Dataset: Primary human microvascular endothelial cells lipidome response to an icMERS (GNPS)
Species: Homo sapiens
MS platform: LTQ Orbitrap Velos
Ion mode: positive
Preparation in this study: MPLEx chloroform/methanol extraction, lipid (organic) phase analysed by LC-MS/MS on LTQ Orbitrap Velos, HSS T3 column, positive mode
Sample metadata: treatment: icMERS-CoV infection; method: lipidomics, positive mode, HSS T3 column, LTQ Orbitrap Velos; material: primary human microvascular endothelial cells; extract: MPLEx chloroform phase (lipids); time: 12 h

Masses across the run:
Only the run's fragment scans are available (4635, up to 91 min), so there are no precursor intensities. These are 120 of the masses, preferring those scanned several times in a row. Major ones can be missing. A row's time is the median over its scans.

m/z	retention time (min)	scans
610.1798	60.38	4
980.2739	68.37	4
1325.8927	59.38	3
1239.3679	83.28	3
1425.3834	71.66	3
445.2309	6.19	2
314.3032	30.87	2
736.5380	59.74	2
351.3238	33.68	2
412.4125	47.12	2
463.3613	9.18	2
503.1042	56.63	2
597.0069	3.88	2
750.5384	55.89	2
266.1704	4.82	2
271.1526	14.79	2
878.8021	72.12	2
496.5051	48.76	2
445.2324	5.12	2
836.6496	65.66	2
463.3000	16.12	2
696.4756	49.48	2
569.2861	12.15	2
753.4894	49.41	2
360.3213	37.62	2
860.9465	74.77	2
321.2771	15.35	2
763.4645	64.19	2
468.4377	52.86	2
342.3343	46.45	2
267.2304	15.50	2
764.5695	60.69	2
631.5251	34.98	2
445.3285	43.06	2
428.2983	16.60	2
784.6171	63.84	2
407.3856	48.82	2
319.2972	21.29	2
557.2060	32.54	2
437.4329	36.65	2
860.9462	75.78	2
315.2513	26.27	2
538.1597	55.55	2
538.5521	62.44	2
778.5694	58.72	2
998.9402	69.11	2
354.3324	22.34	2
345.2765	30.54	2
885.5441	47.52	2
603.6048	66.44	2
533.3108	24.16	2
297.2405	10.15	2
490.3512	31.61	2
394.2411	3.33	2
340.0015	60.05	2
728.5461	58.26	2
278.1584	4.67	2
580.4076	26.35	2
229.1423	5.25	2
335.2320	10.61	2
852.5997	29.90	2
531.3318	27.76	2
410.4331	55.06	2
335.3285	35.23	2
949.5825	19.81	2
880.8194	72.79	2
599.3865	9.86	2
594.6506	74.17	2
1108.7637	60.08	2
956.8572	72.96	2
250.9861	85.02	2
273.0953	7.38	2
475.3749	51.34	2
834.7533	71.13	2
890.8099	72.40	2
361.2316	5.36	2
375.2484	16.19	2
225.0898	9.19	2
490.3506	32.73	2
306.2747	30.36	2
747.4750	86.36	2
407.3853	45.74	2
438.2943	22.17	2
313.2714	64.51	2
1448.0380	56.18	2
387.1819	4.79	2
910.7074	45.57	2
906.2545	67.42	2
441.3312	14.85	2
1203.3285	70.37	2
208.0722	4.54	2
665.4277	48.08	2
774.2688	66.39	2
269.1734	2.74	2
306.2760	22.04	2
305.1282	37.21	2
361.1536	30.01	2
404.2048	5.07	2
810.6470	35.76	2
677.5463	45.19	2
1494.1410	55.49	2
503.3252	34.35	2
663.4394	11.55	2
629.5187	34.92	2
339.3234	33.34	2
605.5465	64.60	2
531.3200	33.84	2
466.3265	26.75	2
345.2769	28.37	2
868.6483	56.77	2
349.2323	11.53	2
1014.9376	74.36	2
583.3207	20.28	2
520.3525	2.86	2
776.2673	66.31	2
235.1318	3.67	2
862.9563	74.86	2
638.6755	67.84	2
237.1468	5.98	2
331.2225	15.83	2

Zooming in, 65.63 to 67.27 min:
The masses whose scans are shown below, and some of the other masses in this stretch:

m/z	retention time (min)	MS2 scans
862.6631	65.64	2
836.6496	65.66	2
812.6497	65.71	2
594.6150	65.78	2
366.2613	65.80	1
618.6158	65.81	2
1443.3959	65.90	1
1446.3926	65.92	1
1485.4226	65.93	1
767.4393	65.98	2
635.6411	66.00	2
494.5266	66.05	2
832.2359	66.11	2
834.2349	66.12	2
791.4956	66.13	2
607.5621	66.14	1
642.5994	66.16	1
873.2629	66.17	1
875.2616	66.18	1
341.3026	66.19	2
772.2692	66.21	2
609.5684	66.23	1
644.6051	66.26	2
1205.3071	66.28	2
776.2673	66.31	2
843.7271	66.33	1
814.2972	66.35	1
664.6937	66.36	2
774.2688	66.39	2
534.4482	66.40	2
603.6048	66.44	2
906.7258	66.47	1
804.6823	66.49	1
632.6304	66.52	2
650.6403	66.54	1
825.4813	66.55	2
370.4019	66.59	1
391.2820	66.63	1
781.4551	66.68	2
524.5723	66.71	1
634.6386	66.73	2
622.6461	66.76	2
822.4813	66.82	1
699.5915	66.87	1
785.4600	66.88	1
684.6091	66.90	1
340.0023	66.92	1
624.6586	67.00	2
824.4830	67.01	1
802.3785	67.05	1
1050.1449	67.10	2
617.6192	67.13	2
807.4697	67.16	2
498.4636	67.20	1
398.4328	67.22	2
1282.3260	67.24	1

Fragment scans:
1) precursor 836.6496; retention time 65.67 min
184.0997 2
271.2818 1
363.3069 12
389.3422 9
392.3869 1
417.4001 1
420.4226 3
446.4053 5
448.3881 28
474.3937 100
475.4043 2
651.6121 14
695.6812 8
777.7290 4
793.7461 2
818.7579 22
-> Ion formula probably C49H91NO7P+. A better scan would help confirm this.
Peak formulas, by exact mass:
- m/z 474.3937 C30H52NO3+
- m/z 448.3881 C25H55NO3P+

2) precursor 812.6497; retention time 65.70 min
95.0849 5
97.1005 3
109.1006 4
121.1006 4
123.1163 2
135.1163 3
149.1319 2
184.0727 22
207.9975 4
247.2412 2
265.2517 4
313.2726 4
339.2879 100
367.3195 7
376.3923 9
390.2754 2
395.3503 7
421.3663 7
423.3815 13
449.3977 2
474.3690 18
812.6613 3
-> Ion C47H91NO7P+, likely [M+H]+ of C47H90NO7P; structure open. Likely class: Glycerophospholipids.
Peak formulas, by exact mass:
- m/z 474.3690 C26H53NO4P+
- m/z 423.3815 C27H51O3+
- m/z 421.3663 C27H49O3+
- m/z 395.3503 C25H47O3+
- m/z 376.3923 C26H50N+
- m/z 367.3195 C23H43O3+
- m/z 339.2879 C21H39O3+
- m/z 184.0727 C5H15NO4P+
- m/z 109.1006 C8H13+
- m/z 95.0849 C7H11+

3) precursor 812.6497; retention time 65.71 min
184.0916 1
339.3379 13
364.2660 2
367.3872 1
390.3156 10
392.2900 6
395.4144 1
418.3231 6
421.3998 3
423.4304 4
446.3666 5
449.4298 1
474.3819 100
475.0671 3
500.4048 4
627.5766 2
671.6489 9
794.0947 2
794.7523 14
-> Ion formula C47H91NO7P+; adduct and structure open. Likely class: Glycerophospholipids. A better scan would help confirm this.
Peak formulas, by exact mass:
- m/z 392.2900 C20H43NO4P+

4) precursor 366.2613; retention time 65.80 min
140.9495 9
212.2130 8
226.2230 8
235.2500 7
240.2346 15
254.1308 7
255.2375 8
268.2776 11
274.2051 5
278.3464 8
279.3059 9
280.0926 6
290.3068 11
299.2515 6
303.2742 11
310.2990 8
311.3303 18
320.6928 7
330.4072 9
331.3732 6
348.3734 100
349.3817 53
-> Ion formula probably C21H36NO4+. A better scan would help confirm this.

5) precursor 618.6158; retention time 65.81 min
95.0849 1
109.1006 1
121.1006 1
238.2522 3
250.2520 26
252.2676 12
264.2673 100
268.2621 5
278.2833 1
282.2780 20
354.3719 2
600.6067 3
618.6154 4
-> Cer 18:1;O2/23:0, C41H81NO3, [M+H-H2O]+; ceramide by its class-specific fragments.
Peak formulas, by exact mass:
- m/z 618.6154 C41H80NO2+ precursor
- m/z 282.2780 C18H36NO+
- m/z 268.2621 C17H34NO+
- m/z 264.2673 C18H34N+
- m/z 252.2676 C17H34N+
- m/z 250.2520 C17H32N+

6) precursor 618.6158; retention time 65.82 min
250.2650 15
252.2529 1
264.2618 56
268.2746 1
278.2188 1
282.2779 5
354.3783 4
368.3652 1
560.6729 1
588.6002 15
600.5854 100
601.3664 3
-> Ion formula C41H80NO2+; adduct and structure open. A better scan would help confirm this.

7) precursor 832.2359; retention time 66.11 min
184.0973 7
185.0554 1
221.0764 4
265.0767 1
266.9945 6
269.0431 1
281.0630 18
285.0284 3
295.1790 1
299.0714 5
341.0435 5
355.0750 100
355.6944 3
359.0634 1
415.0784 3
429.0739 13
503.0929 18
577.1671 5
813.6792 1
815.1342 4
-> Reads as siloxane background ion. A better scan would help confirm this.

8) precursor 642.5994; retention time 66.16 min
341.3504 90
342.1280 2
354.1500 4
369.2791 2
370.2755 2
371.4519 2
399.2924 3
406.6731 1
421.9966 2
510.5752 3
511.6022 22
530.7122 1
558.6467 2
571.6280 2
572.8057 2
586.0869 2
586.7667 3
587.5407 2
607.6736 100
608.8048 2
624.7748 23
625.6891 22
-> Ion formula probably C39H80NO5+. Some main peaks are unassigned, so the spectrum may be mixed.

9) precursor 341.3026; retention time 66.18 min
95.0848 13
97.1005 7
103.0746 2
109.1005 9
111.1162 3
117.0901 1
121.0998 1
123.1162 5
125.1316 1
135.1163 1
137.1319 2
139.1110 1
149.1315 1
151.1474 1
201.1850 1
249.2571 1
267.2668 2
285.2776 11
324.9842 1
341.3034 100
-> Ion formula C21H41O3+; adduct and structure open. Likely class: Glycerolipids.
Peak formulas, by exact mass:
- m/z 341.3034 C21H41O3+ precursor
- m/z 285.2776 C18H37O2+ loss of C3H4O
- m/z 267.2668 C18H35O+ loss of C3H6O2
- m/z 249.2571 C18H33+ loss of C3H8O3
- m/z 151.1474 C11H19+
- m/z 149.1315 C11H17+
- m/z 139.1110 C9H15O+
- m/z 137.1319 C10H17+
- m/z 135.1163 C10H15+
- m/z 125.1316 C9H17+
- m/z 123.1162 C9H15+
- m/z 121.0998 C9H13+
- m/z 117.0901 C6H13O2+
- m/z 111.1162 C8H15+
- m/z 109.1005 C8H13+
- m/z 103.0746 C5H11O2+
- m/z 97.1005 C7H13+
- m/z 95.0848 C7H11+

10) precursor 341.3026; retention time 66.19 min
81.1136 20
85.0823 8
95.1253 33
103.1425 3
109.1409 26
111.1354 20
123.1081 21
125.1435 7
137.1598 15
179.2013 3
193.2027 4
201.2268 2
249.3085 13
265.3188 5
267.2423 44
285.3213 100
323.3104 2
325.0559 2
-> Ion formula C21H41O3+; adduct and structure open. A better scan would help confirm this.

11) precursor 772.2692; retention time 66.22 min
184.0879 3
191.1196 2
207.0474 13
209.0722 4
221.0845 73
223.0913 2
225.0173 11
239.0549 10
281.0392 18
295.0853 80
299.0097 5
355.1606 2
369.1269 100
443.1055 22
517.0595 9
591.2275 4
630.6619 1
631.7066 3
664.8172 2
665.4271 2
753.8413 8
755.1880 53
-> Reads as siloxane background ion. A better scan would help confirm this.

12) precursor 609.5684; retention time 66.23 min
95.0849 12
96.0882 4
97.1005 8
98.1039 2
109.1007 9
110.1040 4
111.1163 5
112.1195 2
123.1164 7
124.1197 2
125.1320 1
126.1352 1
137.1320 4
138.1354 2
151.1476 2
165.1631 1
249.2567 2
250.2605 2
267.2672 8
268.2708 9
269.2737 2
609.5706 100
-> Ion formula probably C39H75O4+. The selected precursor is its M+2 isotope peak.

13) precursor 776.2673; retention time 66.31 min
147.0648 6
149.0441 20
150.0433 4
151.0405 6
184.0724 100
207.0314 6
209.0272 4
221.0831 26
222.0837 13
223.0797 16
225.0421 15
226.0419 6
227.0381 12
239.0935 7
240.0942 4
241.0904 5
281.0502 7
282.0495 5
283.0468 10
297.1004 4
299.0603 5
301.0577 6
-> Reads as siloxane background ion. A better scan would help confirm this.

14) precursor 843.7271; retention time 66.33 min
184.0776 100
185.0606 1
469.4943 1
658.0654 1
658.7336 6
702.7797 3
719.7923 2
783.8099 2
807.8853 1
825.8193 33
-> Ion formula probably C49H100N2O6P+. A better scan would help confirm this.

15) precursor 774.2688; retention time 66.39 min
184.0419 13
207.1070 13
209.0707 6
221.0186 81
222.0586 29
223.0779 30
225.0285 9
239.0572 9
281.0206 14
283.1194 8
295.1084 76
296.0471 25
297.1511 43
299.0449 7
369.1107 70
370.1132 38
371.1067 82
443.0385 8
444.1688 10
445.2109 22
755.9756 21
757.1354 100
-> Reads as siloxane background ion. A better scan would help confirm this.

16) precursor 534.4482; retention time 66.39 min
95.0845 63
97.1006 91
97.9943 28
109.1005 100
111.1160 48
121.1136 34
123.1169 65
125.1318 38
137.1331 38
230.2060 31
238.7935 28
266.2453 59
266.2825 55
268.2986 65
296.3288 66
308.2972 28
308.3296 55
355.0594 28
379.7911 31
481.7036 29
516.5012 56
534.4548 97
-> Ion formula C33H60NO4+; adduct and structure open.
Peak formulas, by exact mass:
- m/z 534.4548 C33H60NO4+ precursor
- m/z 308.3296 C21H42N+
- m/z 296.3288 C20H42N+
- m/z 268.2986 C18H38N+
- m/z 266.2825 C18H36N+
- m/z 125.1318 C9H17+
- m/z 123.1169 C9H15+
- m/z 111.1160 C8H15+
- m/z 109.1005 C8H13+
- m/z 97.1006 C7H13+
- m/z 95.0845 C7H11+

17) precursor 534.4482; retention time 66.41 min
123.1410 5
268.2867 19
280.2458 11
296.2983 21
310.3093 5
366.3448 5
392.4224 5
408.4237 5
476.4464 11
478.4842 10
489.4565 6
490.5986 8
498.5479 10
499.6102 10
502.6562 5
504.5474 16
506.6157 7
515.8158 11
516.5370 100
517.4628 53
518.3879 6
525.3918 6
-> Ion formula probably C33H60NO4+. A better scan would help confirm this.

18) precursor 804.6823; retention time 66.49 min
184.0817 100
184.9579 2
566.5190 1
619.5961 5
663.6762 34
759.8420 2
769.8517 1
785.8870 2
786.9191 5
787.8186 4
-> Ion formula probably C46H95NO7P+. A better scan would help confirm this.

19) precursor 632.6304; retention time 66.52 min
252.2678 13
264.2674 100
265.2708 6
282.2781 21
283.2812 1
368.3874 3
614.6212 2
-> Level 3: Cer 18:1;O2/24:0 | C42H83NO3 | [M+H-H2O]+. Double-bond positions are not determined.
Peak formulas, by exact mass:
- m/z 282.2781 C18H36NO+
- m/z 264.2674 C18H34N+
- m/z 252.2678 C17H34N+

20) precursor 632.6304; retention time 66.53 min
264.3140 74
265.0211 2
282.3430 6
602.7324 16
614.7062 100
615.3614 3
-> Ion formula C42H82NO2+; adduct and structure open. A better scan would help confirm this. Some main peaks are unassigned, so the spectrum may be mixed.

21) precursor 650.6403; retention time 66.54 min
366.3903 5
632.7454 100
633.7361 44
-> Ion formula probably C42H84NO3+.

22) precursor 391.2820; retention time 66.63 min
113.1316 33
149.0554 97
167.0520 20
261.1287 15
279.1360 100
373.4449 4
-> Ion formula probably C24H39O4+. Some main peaks are unassigned, so the spectrum may be mixed.

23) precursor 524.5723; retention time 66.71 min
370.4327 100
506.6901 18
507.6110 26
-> Ion formula probably C35H74NO+. A better scan would help confirm this.

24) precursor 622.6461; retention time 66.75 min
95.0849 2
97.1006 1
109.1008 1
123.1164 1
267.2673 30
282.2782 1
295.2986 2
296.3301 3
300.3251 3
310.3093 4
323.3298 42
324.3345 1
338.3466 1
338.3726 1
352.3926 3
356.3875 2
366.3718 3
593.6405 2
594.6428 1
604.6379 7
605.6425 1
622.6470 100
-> Ion formula probably C41H84NO2+.
Peak formulas, by exact mass:
- m/z 622.6470 C41H84NO2+ precursor
- m/z 604.6379 C41H82NO+ loss of H2O
- m/z 366.3718 C24H48NO+
- m/z 356.3875 C23H50NO+
- m/z 352.3926 C24H50N+
- m/z 323.3298 C22H43O+
- m/z 310.3093 C20H40NO+
- m/z 300.3251 C19H42NO+
- m/z 296.3301 C20H42N+
- m/z 295.2986 C20H39O+
- m/z 267.2673 C18H35O+

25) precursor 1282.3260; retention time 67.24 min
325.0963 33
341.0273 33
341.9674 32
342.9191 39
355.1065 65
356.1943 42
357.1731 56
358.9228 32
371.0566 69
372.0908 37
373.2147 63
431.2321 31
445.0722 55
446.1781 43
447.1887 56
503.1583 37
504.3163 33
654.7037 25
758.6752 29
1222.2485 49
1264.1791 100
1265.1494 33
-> Ion formula probably C63H58Cl2N9O17+.
Peak formulas, by exact mass:
- m/z 1222.2485 C60H48Cl2N8O17+•

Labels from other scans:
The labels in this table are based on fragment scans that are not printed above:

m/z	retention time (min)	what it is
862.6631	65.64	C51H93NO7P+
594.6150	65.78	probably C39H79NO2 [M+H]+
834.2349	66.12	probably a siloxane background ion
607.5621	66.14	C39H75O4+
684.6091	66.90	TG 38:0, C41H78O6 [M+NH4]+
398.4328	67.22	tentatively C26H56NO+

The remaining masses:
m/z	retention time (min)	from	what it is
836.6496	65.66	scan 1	tentatively C49H91NO7P+
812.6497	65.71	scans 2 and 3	probably C47H90NO7P [M+H]+
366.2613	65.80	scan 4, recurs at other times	tentatively C21H36NO4+ (perhaps background, or a peak's tail)
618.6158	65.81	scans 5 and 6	Cer 18:1;O2/23:0, C41H81NO3 [M+H-H2O]+
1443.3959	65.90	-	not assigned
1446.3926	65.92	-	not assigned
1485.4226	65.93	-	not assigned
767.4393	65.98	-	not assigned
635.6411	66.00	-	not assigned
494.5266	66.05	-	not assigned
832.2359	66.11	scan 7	probably a siloxane background ion
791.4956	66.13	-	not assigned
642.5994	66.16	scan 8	tentatively C39H80NO5+ (the spectrum may be mixed)
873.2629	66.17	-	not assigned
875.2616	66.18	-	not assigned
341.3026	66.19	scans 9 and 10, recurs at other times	C21H41O3+ (perhaps background, or a peak's tail)
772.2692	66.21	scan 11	probably a siloxane background ion
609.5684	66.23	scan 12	perhaps an isotope peak of C39H75O4+
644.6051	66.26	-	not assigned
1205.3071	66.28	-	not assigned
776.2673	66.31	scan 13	probably a siloxane background ion
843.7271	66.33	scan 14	tentatively C49H100N2O6P+
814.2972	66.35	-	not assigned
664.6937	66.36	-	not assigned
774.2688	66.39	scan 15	probably a siloxane background ion
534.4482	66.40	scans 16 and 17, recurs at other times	C33H60NO4+ (perhaps background, or a peak's tail)
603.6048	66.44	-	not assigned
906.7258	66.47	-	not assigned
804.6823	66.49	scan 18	tentatively C46H95NO7P+
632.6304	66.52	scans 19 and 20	Cer 18:1;O2/24:0, C42H83NO3 [M+H-H2O]+
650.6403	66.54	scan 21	tentatively C42H84NO3+
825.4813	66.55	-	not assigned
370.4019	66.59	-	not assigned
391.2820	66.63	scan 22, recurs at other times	tentatively C24H39O4+ (the spectrum may be mixed) (perhaps background, or a peak's tail)
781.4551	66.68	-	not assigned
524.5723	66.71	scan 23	tentatively C35H74NO+
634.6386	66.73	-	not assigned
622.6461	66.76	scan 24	tentatively C41H84NO2+
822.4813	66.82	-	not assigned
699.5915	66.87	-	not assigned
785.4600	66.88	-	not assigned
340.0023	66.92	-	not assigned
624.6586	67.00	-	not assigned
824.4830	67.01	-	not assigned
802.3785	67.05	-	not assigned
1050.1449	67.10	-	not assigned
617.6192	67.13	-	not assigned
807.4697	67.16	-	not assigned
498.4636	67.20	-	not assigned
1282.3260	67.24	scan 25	tentatively C63H58Cl2N9O17+